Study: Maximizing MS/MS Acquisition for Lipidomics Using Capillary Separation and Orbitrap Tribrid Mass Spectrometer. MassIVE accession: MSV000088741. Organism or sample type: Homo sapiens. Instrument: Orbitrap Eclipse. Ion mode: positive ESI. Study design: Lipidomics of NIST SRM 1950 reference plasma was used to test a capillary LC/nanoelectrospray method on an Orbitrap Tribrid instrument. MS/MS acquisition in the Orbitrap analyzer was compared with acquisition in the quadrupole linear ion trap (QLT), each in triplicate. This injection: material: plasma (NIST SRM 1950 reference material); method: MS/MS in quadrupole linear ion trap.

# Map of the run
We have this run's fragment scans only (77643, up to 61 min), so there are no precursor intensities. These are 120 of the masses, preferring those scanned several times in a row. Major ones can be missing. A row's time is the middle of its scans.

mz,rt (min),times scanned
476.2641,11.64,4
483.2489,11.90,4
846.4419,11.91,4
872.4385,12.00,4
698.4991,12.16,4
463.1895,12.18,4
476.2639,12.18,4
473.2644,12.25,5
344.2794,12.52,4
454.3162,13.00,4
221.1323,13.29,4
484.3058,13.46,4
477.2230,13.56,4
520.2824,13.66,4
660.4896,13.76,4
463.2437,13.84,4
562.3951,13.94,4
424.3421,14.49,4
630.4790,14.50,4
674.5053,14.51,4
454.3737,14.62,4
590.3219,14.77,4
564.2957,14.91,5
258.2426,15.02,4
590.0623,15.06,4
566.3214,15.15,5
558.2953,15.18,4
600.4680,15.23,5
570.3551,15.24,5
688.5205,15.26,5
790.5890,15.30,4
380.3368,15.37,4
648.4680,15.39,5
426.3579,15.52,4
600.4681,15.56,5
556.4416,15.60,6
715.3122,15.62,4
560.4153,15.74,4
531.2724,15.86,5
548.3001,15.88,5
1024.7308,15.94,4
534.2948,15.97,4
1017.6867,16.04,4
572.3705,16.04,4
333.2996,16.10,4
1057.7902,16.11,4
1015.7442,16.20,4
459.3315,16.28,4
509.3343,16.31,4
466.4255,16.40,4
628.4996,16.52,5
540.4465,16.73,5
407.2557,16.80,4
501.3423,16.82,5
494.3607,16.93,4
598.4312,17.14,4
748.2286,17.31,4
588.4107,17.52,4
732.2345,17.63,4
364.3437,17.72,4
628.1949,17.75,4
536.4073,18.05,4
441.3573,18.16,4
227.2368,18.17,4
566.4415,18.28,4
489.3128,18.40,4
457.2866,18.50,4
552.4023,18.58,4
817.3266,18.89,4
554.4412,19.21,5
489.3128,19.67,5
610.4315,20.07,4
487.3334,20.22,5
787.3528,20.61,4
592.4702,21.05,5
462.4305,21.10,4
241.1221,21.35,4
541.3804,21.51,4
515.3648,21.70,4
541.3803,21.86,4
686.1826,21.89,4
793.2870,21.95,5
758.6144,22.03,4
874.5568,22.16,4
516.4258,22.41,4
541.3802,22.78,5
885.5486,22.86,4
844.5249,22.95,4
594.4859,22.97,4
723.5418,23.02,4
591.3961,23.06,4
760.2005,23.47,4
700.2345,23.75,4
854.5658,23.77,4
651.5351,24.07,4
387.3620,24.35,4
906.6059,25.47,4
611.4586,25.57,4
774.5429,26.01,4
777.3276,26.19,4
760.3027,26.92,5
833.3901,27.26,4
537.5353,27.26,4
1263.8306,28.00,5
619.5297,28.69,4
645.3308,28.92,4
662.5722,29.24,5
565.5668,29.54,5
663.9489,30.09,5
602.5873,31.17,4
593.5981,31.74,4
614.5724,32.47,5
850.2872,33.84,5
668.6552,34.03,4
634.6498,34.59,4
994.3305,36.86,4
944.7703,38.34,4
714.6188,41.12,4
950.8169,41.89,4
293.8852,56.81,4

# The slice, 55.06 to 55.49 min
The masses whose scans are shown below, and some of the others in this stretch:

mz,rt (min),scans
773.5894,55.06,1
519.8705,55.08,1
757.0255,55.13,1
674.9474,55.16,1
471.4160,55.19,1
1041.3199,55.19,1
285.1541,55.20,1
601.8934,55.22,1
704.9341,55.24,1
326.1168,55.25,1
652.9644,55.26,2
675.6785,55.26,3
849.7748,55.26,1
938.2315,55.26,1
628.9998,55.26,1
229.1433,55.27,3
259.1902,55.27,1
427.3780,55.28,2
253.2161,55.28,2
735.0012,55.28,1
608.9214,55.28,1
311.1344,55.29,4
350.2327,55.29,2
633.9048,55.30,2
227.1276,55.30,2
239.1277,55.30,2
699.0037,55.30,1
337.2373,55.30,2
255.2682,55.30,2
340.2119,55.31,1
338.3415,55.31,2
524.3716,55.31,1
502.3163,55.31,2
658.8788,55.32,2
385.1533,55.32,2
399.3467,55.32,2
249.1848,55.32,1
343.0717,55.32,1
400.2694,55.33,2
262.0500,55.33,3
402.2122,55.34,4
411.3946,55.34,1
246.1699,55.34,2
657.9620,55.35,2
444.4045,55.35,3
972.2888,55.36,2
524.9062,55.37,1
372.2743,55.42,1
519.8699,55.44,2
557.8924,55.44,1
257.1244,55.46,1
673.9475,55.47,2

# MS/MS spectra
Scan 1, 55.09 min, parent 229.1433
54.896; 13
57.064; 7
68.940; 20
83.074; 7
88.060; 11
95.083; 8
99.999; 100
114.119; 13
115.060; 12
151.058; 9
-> Tentative composition C12H21O4+. This ion alone may not settle the call. Some main peaks are unassigned, so the spectrum may be mixed.

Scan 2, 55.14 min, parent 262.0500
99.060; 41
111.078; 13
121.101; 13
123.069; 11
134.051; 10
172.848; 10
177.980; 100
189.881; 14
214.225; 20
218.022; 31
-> Unknown.

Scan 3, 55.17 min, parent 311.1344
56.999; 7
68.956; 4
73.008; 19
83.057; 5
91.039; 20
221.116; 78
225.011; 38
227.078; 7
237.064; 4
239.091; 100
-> Reads as siloxane background ion. A better scan would help confirm this. (p = 0.93)

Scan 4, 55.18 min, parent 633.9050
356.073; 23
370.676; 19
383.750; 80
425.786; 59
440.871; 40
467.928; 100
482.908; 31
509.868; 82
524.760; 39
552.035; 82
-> Reads as inorganic or metal-containing ion. (p = 0.65)

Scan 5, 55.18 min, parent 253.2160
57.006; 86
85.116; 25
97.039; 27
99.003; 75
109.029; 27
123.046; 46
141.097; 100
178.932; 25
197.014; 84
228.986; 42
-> Not annotated.

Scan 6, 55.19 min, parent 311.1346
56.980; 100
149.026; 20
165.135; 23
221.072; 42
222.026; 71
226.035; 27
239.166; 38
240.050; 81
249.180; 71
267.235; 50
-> Reads as siloxane background ion. A better scan would help confirm this. (p = 0.93)

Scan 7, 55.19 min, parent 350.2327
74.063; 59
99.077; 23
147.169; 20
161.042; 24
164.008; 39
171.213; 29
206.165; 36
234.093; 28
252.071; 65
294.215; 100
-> Tentative composition C20H32NO4+. Some main peaks are unassigned, so the spectrum may be mixed.

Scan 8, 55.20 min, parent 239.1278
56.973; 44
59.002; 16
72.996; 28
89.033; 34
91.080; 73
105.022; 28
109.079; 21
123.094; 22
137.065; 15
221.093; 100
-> Tentative composition C13H19O4+. This ion alone may not settle the call. Some main peaks are unassigned, so the spectrum may be mixed.

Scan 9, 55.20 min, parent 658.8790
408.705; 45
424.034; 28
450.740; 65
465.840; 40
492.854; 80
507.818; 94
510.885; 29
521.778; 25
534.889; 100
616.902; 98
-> Reads as inorganic or metal-containing ion. (p = 0.65)

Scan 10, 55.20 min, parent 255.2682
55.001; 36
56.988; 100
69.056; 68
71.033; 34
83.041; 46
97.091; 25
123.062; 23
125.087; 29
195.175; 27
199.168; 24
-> No confident match or formula.

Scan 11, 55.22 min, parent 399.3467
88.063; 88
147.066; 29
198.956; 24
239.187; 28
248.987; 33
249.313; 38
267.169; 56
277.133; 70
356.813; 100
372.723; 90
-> Tentative composition C24H47O4+. Some main peaks are unassigned, so the spectrum may be mixed.

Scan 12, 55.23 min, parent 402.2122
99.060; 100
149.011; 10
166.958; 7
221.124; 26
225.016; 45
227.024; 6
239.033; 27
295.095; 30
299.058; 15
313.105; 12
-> Reads as siloxane background ion. A better scan would help confirm this. (p = 0.93)

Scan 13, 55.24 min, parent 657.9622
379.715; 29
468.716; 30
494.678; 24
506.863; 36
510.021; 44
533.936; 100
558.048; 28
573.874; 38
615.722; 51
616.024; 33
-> Reads as inorganic or metal-containing ion. (p = 0.65)

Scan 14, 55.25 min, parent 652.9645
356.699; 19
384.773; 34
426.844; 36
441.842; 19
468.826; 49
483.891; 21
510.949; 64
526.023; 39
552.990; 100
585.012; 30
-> Reads as inorganic or metal-containing ion. (p = 0.65)

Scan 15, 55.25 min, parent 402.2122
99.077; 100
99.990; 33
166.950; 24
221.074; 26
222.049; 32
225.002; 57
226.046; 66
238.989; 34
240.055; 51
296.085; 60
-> Reads as siloxane background ion. A better scan would help confirm this. (p = 0.93)

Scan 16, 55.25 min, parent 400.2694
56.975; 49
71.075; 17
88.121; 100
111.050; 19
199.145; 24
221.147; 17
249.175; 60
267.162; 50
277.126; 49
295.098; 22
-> Tentative composition C21H38NO6+. Some main peaks are unassigned, so the spectrum may be mixed.

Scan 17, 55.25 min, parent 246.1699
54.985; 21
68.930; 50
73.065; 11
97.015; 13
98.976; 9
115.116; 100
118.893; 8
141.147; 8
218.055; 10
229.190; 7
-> Tentative composition C12H24NO4+. Some main peaks are unassigned, so the spectrum may be mixed.

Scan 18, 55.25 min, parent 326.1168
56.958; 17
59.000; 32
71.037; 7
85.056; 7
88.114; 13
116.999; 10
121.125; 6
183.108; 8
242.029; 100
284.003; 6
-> Tentative composition C14H20N3O4S+. A better scan would help confirm this. Some main peaks are unassigned, so the spectrum may be mixed.

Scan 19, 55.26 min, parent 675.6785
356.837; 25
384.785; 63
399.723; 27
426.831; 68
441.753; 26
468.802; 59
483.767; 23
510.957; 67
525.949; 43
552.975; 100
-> Reads as inorganic or metal-containing ion. (p = 0.65)

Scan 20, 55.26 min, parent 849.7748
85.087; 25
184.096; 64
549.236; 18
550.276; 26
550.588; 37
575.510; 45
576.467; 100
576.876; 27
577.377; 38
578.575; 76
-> Tentative composition C53H102NO6+. The selected precursor is its M+1 isotope peak.

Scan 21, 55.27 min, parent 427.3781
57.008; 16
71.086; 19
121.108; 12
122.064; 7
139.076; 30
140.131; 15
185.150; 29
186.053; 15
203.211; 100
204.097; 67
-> Tentative composition C26H51O4+. A better scan would help confirm this. Some main peaks are unassigned, so the spectrum may be mixed.

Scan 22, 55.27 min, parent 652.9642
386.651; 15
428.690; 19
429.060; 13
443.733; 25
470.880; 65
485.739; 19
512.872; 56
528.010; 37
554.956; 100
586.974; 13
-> Reads as inorganic or metal-containing ion. (p = 0.65)

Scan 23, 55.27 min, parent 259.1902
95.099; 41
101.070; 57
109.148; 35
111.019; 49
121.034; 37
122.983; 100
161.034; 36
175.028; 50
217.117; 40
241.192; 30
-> No annotation.

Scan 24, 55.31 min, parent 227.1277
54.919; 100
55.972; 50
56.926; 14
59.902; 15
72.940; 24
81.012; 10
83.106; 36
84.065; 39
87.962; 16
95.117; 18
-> Composition C12H19O4+; not identified further. A better scan would help confirm this. Some main peaks are unassigned, so the spectrum may be mixed.

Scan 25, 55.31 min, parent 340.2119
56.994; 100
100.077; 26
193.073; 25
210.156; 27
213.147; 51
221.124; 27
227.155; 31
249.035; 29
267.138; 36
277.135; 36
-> Tentative composition C18H30NO5+.

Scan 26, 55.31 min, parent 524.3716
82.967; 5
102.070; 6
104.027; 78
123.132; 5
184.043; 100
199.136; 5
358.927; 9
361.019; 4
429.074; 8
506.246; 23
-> Tentative composition C26H55NO7P+.

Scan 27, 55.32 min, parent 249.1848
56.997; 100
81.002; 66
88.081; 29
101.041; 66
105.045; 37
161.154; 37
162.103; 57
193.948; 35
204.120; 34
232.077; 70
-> Tentative composition C16H25O2+. Some main peaks are unassigned, so the spectrum may be mixed.

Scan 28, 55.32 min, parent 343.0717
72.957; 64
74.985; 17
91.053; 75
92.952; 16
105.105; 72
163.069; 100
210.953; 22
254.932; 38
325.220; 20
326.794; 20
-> No annotation.

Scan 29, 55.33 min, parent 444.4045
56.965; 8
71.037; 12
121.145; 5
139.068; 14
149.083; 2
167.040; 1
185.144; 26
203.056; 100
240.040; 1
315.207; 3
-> Composition C26H54NO4+; not identified further. A better scan would help confirm this.

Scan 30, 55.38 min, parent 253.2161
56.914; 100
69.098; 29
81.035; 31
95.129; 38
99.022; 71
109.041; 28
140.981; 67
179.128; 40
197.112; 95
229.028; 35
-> Tentative composition C16H29O2+. Some main peaks are unassigned, so the spectrum may be mixed.

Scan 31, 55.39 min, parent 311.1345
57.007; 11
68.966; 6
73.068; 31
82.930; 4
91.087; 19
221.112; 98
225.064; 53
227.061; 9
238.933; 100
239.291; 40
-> Reads as siloxane background ion. A better scan would help confirm this. (p = 0.93)

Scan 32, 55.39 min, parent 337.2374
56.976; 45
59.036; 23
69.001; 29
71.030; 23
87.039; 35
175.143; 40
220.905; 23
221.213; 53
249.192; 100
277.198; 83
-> Tentative composition C20H33O4+. Some main peaks are unassigned, so the spectrum may be mixed.

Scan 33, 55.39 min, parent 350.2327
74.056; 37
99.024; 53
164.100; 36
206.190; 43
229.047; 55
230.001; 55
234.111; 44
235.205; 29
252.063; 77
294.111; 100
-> Tentative composition C20H32NO4+. Some main peaks are unassigned, so the spectrum may be mixed.

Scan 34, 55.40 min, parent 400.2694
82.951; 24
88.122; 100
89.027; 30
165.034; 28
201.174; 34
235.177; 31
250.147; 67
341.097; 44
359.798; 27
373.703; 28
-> Tentative composition C21H38NO6+. Some main peaks are unassigned, so the spectrum may be mixed.

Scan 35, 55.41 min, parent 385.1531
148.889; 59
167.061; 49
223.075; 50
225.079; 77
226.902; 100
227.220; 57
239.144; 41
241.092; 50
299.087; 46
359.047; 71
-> Unknown.

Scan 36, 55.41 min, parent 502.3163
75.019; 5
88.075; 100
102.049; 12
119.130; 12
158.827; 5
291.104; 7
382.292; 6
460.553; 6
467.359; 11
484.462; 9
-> Tentative composition C29H44NO6+. (p = 0.54).
Assigned peaks: 88.075 = C4H10NO+

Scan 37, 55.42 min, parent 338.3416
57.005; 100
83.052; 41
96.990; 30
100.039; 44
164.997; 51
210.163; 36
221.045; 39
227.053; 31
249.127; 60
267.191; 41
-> Not annotated.

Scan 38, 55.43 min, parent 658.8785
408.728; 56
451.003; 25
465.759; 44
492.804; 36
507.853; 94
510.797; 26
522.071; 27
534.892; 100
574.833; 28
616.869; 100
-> Reads as inorganic or metal-containing ion. (p = 0.65)

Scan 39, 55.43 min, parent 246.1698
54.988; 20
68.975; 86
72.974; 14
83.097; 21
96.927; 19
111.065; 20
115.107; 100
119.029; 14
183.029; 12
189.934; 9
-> Tentative composition C12H24NO4+. Some main peaks are unassigned, so the spectrum may be mixed.

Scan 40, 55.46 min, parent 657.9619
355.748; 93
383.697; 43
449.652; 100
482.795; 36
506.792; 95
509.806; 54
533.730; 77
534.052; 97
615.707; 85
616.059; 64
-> Reads as inorganic or metal-containing ion. (p = 0.65)

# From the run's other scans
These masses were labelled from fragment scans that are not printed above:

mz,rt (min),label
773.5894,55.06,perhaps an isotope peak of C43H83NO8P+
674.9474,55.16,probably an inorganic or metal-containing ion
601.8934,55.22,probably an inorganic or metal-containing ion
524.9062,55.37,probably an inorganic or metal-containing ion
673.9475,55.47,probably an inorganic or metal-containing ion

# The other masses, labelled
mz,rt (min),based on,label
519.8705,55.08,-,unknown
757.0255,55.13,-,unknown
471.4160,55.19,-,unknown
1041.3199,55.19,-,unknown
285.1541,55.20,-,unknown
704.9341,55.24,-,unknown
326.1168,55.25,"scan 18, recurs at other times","tentatively C14H20N3O4S+ (the spectrum may be mixed) (perhaps background, or a peak's tail)"
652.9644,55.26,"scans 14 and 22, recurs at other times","probably an inorganic or metal-containing ion (perhaps background, or a peak's tail)"
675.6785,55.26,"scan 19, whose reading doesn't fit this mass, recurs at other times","unknown (perhaps background, or a peak's tail)"
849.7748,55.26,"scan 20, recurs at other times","perhaps an isotope peak of C53H102NO6+ (perhaps background, or a peak's tail)"
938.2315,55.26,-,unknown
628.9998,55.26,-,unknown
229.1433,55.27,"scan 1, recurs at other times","tentatively C12H21O4+ (the spectrum may be mixed) (perhaps background, or a peak's tail)"
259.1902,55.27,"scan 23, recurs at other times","unknown (perhaps background, or a peak's tail)"
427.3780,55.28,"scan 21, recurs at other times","tentatively C26H51O4+ (the spectrum may be mixed) (perhaps background, or a peak's tail)"
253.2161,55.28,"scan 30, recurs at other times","tentatively C16H29O2+ (the spectrum may be mixed) (perhaps background, or a peak's tail)"
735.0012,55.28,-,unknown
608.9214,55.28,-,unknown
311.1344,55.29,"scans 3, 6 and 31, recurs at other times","probably a siloxane background ion (perhaps background, or a peak's tail)"
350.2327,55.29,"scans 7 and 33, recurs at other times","tentatively C20H32NO4+ (the spectrum may be mixed) (perhaps background, or a peak's tail)"
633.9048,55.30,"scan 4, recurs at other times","probably an inorganic or metal-containing ion (perhaps background, or a peak's tail)"
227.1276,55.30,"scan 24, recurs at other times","probably C12H19O4+ (the spectrum may be mixed) (perhaps background, or a peak's tail)"
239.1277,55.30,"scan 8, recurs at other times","tentatively C13H19O4+ (the spectrum may be mixed) (perhaps background, or a peak's tail)"
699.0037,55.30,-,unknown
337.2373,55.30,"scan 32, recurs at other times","tentatively C20H33O4+ (the spectrum may be mixed) (perhaps background, or a peak's tail)"
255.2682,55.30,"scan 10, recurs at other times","unknown (perhaps background, or a peak's tail)"
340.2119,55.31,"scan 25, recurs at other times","tentatively C18H30NO5+ (perhaps background, or a peak's tail)"
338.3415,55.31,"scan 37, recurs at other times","unknown (perhaps background, or a peak's tail)"
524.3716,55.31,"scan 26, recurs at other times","tentatively C26H55NO7P+ (perhaps background, or a peak's tail)"
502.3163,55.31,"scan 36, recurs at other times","tentatively C29H44NO6+ (perhaps background, or a peak's tail)"
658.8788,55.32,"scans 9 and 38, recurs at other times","probably an inorganic or metal-containing ion (perhaps background, or a peak's tail)"
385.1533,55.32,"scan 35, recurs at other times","unknown (perhaps background, or a peak's tail)"
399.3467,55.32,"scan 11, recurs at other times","tentatively C24H47O4+ (the spectrum may be mixed) (perhaps background, or a peak's tail)"
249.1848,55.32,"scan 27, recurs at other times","tentatively C16H25O2+ (the spectrum may be mixed) (perhaps background, or a peak's tail)"
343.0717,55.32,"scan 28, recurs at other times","unknown (perhaps background, or a peak's tail)"
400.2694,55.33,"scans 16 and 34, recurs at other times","tentatively C21H38NO6+ (the spectrum may be mixed) (perhaps background, or a peak's tail)"
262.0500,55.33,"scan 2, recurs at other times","unknown (perhaps background, or a peak's tail)"
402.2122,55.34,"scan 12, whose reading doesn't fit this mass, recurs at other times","unknown (perhaps background, or a peak's tail)"
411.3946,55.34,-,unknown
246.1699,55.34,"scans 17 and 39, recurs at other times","tentatively C12H24NO4+ (the spectrum may be mixed) (perhaps background, or a peak's tail)"
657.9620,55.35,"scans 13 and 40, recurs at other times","probably an inorganic or metal-containing ion (perhaps background, or a peak's tail)"
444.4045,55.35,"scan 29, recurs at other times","probably C26H54NO4+ (perhaps background, or a peak's tail)"
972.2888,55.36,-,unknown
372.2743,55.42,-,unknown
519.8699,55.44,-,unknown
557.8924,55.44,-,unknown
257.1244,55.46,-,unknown